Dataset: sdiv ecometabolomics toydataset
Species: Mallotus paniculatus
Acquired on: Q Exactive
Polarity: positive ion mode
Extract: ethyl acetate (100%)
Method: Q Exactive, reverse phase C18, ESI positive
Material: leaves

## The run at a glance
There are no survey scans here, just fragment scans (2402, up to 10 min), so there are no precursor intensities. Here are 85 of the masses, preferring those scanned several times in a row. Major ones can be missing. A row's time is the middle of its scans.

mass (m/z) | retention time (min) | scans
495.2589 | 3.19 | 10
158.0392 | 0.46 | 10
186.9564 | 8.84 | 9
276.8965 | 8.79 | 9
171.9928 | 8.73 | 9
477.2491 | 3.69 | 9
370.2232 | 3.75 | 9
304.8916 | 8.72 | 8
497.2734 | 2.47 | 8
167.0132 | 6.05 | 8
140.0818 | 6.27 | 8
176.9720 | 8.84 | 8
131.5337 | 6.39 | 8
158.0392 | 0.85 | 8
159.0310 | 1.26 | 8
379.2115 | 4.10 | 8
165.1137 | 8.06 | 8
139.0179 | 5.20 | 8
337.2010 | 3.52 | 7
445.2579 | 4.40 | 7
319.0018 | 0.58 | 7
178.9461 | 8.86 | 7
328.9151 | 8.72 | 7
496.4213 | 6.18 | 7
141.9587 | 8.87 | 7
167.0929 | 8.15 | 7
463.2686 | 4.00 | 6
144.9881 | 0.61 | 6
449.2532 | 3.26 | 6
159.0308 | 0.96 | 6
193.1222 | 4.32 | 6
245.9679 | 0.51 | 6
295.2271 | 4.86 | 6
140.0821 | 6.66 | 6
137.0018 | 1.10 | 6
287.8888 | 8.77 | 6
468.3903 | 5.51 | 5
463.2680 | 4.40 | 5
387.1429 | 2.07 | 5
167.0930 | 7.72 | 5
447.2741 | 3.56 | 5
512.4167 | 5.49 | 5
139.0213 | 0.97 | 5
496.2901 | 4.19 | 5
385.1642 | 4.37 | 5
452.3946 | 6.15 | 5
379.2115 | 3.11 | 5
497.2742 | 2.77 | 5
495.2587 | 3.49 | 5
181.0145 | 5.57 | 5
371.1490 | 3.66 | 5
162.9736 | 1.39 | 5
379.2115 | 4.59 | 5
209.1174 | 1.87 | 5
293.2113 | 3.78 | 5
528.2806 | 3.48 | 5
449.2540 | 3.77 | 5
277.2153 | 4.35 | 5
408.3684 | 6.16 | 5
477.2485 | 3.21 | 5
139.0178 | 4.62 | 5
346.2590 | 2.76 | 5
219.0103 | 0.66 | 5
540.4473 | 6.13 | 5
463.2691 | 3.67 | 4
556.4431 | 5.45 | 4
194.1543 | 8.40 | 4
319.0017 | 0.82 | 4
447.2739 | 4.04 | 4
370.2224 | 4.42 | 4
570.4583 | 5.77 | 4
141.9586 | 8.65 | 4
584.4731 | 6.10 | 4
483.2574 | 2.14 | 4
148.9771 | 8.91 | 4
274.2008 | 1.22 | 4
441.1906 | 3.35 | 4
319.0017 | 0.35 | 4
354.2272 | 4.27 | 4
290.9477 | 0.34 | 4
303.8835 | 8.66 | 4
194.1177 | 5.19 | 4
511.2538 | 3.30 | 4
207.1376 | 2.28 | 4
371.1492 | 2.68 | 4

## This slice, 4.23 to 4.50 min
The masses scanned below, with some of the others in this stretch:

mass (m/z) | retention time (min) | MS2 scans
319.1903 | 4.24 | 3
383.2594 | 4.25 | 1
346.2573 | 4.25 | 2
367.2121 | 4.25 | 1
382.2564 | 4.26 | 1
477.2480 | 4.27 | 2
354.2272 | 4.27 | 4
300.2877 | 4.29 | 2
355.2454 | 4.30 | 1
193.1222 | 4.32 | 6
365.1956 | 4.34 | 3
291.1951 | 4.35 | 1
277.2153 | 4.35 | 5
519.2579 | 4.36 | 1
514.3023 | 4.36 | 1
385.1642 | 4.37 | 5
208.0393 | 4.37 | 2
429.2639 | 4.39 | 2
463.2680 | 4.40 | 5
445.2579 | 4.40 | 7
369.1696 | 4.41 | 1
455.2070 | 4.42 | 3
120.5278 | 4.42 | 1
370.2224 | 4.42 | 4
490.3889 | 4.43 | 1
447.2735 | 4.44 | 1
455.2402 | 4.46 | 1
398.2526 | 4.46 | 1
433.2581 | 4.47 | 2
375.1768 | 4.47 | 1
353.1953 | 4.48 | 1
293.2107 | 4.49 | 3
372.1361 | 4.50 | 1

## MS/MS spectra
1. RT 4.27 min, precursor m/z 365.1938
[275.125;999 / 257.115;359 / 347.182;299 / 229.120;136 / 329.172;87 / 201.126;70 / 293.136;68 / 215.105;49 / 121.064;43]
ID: Formula candidates: C18H30NaO6+ 0.28.

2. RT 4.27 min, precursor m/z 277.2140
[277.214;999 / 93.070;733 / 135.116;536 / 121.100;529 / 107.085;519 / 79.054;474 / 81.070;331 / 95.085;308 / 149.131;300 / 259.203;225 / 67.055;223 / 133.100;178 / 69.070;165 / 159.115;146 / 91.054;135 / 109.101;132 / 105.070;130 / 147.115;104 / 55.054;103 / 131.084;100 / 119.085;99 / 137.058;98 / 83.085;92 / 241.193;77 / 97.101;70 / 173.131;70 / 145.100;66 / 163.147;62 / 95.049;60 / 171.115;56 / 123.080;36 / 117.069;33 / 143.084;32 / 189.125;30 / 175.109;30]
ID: Precursor loses 2 H2O to 241.193. Small ions: 109.101 C8H13+, 107.085 C8H11+, 105.070 C8H9+, 97.101 C7H13+, 95.085 C7H11+, 83.085 C6H11+, 81.070 C6H9+, 69.070 C5H9+, 67.055 C5H7+, 55.054 C4H7+.

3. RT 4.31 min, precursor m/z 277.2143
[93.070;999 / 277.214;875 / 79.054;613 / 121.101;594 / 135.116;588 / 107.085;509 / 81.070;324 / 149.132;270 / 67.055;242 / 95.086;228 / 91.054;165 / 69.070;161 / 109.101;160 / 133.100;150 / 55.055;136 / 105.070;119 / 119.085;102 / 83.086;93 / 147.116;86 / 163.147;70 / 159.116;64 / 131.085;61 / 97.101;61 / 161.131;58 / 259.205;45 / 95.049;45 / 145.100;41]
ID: Small ions: 121.101 C9H13+, 119.085 C9H11+, 109.101 C8H13+, 107.085 C8H11+, 105.070 C8H9+, 97.101 C7H13+, 95.086 C7H11+, 93.070 C7H9+, 91.054 C7H7+, 83.086 C6H11+, 81.070 C6H9+, 69.070 C5H9+, 67.055 C5H7+, 55.055 C4H7+. Formula candidates: C16H30NaO2+ 0.09.

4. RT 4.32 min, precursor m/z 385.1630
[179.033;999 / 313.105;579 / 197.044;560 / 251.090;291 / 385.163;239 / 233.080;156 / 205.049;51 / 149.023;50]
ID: Formula candidates: C20H26NaO6+ 0.28.

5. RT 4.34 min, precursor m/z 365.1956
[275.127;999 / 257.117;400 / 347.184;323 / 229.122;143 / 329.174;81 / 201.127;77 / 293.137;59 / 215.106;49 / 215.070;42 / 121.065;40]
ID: Ion C20H29O6+, likely [M+H]+ of C20H28O6; structure open.
Assigned peaks: 121.065 C8H9O+; 201.127 C14H17O+; 215.106 C14H15O2+; 229.122 C15H17O2+; 275.127 C16H19O4+ loss of C4H10O2; 293.137 C16H21O5+ loss of C4H8O; 329.174 C20H25O4+ loss of 2 H2O; 347.184 C20H27O5+ loss of H2O

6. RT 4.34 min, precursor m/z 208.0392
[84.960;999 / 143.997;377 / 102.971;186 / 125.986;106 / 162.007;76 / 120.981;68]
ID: Reads as calcium adduct ion (CaC7H10N3O2+).

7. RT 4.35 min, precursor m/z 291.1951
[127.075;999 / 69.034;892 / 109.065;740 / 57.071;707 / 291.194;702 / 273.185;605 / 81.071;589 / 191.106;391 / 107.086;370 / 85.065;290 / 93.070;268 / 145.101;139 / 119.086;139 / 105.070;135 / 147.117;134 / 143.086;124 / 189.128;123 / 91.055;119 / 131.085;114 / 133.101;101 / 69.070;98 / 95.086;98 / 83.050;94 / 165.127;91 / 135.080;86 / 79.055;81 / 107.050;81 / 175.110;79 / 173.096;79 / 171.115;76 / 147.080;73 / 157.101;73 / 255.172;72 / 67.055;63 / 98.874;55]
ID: The ion is C18H27O3+.
Assigned peaks: 57.071 C4H9+; 67.055 C5H7+; 69.034 C4H5O+; 69.070 C5H9+; 79.055 C6H7+; 81.071 C6H9+; 83.050 C5H7O+; 85.065 C5H9O+; 91.055 C7H7+; 93.070 C7H9+; 95.086 C7H11+; 105.070 C8H9+; 107.050 C7H7O+; 107.086 C8H11+; 109.065 C7H9O+; 119.086 C9H11+; 127.075 C7H11O2+; 131.085 C10H11+; 133.101 C10H13+; 135.080 C9H11O+; 143.086 C11H11+; 145.101 C11H13+; 147.080 C10H11O+; 147.117 C11H15+; 157.101 C12H13+; 165.127 C11H17O+; 173.096 C12H13O+; 189.128 C13H17O+; 191.106 C12H15O2+; 273.185 C18H25O2+ loss of H2O; 291.194 C18H27O3+ (precursor)

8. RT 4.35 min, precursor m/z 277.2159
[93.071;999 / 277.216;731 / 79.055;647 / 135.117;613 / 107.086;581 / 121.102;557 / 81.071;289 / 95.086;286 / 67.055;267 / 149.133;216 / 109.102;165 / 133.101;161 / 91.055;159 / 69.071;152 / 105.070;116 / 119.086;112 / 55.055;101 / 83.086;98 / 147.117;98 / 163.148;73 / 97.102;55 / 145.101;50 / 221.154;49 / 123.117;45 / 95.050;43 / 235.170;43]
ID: The ion is C18H29O2+.
Assigned peaks: 55.055 C4H7+; 67.055 C5H7+; 69.071 C5H9+; 79.055 C6H7+; 81.071 C6H9+; 83.086 C6H11+; 91.055 C7H7+; 93.071 C7H9+; 95.050 C6H7O+; 95.086 C7H11+; 97.102 C7H13+; 105.070 C8H9+; 107.086 C8H11+; 109.102 C8H13+; 119.086 C9H11+; 121.102 C9H13+; 123.117 C9H15+; 133.101 C10H13+; 135.117 C10H15+; 145.101 C11H13+; 147.117 C11H15+; 149.133 C11H17+; 163.148 C12H19+; 221.154 C14H21O2+ loss of C4H8; 235.170 C15H23O2+ loss of C3H6; 277.216 C18H29O2+ (precursor)

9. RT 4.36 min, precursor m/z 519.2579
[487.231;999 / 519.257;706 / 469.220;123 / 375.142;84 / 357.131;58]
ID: Ion formula probably C26H40NaO9+.
Assigned peaks: 357.131 C18H22NaO6+; 375.142 C18H24NaO7+; 487.231 C25H36NaO8+ loss of CH4O; 519.257 C26H40NaO9+ (precursor)

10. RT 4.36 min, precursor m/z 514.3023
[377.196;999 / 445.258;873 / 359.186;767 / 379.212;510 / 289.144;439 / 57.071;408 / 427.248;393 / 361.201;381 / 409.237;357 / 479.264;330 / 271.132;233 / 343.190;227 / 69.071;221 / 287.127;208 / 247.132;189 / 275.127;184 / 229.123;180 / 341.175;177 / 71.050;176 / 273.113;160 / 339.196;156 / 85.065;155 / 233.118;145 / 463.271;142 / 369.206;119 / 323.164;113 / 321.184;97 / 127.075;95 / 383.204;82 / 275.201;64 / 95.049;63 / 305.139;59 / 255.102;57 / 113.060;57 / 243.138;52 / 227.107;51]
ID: Ion formula probably C26H44NO9+. This ion alone may not settle the call.

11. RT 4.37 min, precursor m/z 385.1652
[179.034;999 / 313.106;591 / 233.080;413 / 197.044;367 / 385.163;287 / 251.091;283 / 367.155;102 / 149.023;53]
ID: The ion is C22H25O6+.
Assigned peaks: 149.023 C8H5O3+; 179.034 C9H7O4+; 197.044 C9H9O5+; 233.080 C13H13O4+; 251.091 C13H15O5+; 313.106 C18H17O5+ loss of C4H8O; 367.155 C22H23O5+ loss of H2O; 385.163 C22H25O6+ (precursor)

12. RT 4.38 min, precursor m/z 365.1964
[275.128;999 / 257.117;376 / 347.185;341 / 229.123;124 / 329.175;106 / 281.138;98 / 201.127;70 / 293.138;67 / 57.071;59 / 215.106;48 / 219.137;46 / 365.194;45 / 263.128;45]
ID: Ion C20H29O6+, likely [M+H]+ of C20H28O6; structure open.
Assigned peaks: 57.071 C4H9+; 201.127 C14H17O+; 215.106 C14H15O2+; 219.137 C14H19O2+; 229.123 C15H17O2+; 263.128 C15H19O4+; 275.128 C16H19O4+ loss of C4H10O2; 281.138 C15H21O5+ loss of C5H8O; 293.138 C16H21O5+ loss of C4H8O; 329.175 C20H25O4+ loss of 2 H2O; 347.185 C20H27O5+ loss of H2O; 365.194 C20H29O6+ (precursor)

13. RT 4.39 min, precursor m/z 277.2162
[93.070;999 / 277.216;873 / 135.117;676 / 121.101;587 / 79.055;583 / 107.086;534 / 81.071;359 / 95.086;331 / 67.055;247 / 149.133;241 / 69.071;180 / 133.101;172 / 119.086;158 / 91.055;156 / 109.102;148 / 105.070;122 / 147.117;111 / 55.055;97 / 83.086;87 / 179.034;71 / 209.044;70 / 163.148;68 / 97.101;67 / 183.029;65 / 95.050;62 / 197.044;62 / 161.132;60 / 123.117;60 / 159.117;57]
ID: Lipid FA 18:3;O (C18H30O3, [M+H-H2O]+), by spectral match. The places of the oxygens and of any double bond are not determined.
Assigned peaks: 55.055 C4H7+; 67.055 C5H7+; 69.071 C5H9+; 79.055 C6H7+; 81.071 C6H9+; 83.086 C6H11+; 91.055 C7H7+; 93.070 C7H9+; 95.050 C6H7O+; 95.086 C7H11+; 97.101 C7H13+; 105.070 C8H9+; 107.086 C8H11+; 109.102 C8H13+; 119.086 C9H11+; 121.101 C9H13+; 123.117 C9H15+; 133.101 C10H13+; 135.117 C10H15+; 147.117 C11H15+; 149.133 C11H17+; 159.117 C12H15+; 161.132 C12H17+; 163.148 C12H19+; 277.216 C18H29O2+ (precursor)

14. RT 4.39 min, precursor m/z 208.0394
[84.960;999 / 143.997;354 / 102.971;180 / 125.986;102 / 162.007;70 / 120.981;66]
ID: Reads as calcium adduct ion (CaC7H10N3O2+).

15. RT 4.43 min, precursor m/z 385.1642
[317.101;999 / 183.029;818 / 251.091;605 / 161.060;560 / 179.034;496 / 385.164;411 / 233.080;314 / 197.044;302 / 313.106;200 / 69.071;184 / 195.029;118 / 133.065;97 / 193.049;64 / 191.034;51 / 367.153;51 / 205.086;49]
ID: Ion formula probably C22H25O6+.
Assigned peaks: 69.071 C5H9+; 133.065 C9H9O+; 161.060 C10H9O2+; 179.034 C9H7O4+; 183.029 C8H7O5+; 191.034 C10H7O4+; 193.049 C10H9O4+; 195.029 C9H7O5+; 197.044 C9H9O5+; 205.086 C12H13O3+; 233.080 C13H13O4+; 251.091 C13H15O5+; 313.106 C18H17O5+ loss of C4H8O; 317.101 C17H17O6+ loss of C5H8; 367.153 C22H23O5+ loss of H2O; 385.164 C22H25O6+ (precursor)

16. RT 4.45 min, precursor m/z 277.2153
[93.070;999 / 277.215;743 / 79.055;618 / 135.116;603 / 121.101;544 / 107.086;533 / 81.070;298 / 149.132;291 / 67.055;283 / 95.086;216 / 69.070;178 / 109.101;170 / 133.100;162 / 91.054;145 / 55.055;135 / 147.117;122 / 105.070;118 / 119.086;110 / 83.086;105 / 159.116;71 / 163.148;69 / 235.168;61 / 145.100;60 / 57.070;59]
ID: Lipid FA 18:3;O (C18H30O3, [M+H-H2O]+), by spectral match. Belongs to fatty acid.
Assigned peaks: 55.055 C4H7+; 57.070 C4H9+; 67.055 C5H7+; 69.070 C5H9+; 79.055 C6H7+; 81.070 C6H9+; 83.086 C6H11+; 91.054 C7H7+; 93.070 C7H9+; 95.086 C7H11+; 105.070 C8H9+; 107.086 C8H11+; 109.101 C8H13+; 119.086 C9H11+; 121.101 C9H13+; 135.116 C10H15+; 147.117 C11H15+; 149.132 C11H17+; 159.116 C12H15+; 277.215 C18H29O2+ (precursor)

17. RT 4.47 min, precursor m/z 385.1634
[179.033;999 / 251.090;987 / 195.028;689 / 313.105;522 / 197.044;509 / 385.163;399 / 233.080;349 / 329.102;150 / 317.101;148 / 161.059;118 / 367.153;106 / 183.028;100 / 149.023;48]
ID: The ion is C22H25O6+.
Assigned peaks: 149.023 C8H5O3+; 179.033 C9H7O4+; 183.028 C8H7O5+; 195.028 C9H7O5+; 197.044 C9H9O5+; 233.080 C13H13O4+; 317.101 C17H17O6+ loss of C5H8; 329.102 C18H17O6+ loss of C4H8; 367.153 C22H23O5+ loss of H2O; 385.163 C22H25O6+ (precursor)

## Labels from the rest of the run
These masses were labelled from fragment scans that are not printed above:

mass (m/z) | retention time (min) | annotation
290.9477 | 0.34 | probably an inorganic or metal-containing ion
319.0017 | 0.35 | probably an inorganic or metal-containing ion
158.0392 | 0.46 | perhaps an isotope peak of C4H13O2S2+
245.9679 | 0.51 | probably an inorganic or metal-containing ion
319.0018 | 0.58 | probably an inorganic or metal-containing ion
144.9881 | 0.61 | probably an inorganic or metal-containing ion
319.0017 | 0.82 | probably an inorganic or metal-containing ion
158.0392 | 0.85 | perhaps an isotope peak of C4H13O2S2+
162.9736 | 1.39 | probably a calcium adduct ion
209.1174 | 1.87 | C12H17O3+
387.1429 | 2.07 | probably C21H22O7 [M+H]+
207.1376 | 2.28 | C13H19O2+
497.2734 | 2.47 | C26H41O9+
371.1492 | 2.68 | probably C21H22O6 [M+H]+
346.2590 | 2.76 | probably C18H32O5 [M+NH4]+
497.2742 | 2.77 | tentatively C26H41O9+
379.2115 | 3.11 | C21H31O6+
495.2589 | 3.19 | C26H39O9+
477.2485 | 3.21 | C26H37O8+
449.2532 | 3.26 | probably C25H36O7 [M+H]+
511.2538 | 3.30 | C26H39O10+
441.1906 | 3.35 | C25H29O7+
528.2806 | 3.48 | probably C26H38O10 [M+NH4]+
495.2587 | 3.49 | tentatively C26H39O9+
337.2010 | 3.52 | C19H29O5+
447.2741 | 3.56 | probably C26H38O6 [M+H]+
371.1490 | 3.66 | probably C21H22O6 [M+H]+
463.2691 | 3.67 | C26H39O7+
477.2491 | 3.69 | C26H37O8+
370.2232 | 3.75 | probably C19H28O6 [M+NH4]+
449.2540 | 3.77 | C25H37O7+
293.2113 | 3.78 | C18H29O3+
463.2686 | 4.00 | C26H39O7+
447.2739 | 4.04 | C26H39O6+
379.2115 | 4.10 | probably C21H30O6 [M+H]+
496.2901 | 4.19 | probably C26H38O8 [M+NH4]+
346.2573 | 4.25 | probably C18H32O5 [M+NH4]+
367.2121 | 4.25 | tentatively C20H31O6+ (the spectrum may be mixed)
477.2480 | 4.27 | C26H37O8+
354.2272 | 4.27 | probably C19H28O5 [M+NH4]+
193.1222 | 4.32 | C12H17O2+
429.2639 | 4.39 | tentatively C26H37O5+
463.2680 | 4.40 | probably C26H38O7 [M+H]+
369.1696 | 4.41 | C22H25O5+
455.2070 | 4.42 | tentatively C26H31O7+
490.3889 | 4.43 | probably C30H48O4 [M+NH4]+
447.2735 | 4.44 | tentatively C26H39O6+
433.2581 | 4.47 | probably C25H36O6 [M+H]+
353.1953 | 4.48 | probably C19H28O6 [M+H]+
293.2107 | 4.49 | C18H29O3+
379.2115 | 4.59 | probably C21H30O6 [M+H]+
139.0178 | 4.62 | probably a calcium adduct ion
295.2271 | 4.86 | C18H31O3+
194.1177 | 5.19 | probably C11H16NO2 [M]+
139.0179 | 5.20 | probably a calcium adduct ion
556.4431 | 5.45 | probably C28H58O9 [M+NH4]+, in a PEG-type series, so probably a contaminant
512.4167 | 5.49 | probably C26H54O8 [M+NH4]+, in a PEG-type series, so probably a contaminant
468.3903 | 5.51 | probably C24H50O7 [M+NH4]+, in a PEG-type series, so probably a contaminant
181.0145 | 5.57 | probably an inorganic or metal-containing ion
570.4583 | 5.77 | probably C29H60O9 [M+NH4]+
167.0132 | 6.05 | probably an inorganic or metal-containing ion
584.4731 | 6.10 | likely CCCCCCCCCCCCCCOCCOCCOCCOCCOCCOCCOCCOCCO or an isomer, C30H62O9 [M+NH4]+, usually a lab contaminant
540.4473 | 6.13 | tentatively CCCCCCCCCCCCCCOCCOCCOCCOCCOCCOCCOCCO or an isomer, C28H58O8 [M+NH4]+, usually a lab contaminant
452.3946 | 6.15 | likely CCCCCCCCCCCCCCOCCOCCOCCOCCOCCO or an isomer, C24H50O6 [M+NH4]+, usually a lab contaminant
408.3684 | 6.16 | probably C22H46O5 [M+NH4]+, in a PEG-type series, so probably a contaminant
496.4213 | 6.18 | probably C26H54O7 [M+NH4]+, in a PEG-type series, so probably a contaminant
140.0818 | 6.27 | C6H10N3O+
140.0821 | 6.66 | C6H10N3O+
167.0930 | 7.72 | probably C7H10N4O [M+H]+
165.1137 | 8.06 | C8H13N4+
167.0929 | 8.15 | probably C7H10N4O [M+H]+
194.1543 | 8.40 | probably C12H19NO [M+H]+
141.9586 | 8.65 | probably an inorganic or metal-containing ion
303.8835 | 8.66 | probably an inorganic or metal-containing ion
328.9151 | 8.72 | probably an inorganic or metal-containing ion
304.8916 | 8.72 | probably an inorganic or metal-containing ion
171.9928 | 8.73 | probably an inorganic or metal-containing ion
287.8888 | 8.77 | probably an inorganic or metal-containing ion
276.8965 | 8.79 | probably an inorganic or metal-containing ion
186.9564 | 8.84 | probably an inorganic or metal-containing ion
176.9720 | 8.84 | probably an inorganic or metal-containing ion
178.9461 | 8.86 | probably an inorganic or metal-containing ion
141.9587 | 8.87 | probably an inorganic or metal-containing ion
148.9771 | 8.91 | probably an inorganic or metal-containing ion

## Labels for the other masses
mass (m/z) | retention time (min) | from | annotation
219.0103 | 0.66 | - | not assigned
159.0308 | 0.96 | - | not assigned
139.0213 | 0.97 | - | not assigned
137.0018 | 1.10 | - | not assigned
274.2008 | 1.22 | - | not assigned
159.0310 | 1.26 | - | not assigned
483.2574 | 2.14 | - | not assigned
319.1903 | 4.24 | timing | probably [M+H-H2O]+ of the molecule that gives 354.2272 (C19H28O5)
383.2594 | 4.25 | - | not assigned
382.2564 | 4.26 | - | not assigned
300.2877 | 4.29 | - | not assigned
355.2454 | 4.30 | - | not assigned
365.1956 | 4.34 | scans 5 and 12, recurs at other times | probably C20H28O6 [M+H]+ (perhaps background, or a peak's tail)
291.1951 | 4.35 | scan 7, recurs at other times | C18H27O3+ (perhaps background, or a peak's tail)
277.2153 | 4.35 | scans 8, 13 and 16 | putatively FA 18:3;O, C18H30O3 [M+H-H2O]+
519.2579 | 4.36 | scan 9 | tentatively C26H40NaO9+
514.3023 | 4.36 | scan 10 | tentatively C26H44NO9+
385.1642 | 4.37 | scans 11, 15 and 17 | C22H25O6+
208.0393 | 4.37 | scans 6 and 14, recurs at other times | probably a calcium adduct ion (perhaps background, or a peak's tail)
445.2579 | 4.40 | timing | probably [M+H-H2O]+ of the molecule that gives 463.2680 (C26H38O7)
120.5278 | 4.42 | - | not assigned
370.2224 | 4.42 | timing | probably [M+NH4]+ of the molecule that gives 353.1953 (C19H28O6)
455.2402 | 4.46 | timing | probably [M+Na]+ of the molecule that gives 433.2581 (C25H36O6)
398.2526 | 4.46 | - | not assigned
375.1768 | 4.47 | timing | probably [M+Na]+ of the molecule that gives 353.1953 (C19H28O6)
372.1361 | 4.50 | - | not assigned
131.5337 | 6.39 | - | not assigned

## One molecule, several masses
- At 4.27 min, 2 masses probably come from one molecule, C19H28O5: 354.2272 [M+NH4]+ and 319.1903 [M+H-H2O]+.
- At 4.40 min, 2 masses probably come from one molecule, C26H38O7: 463.2680 [M+H]+ and 445.2579 [M+H-H2O]+.
- At 4.47 min, 2 masses probably come from one molecule, C25H36O6: 433.2581 [M+H]+ and 455.2402 [M+Na]+.
- At 4.48 min, 3 masses probably come from one molecule, C19H28O6: 353.1953 [M+H]+, 375.1768 [M+Na]+ and 370.2224 [M+NH4]+.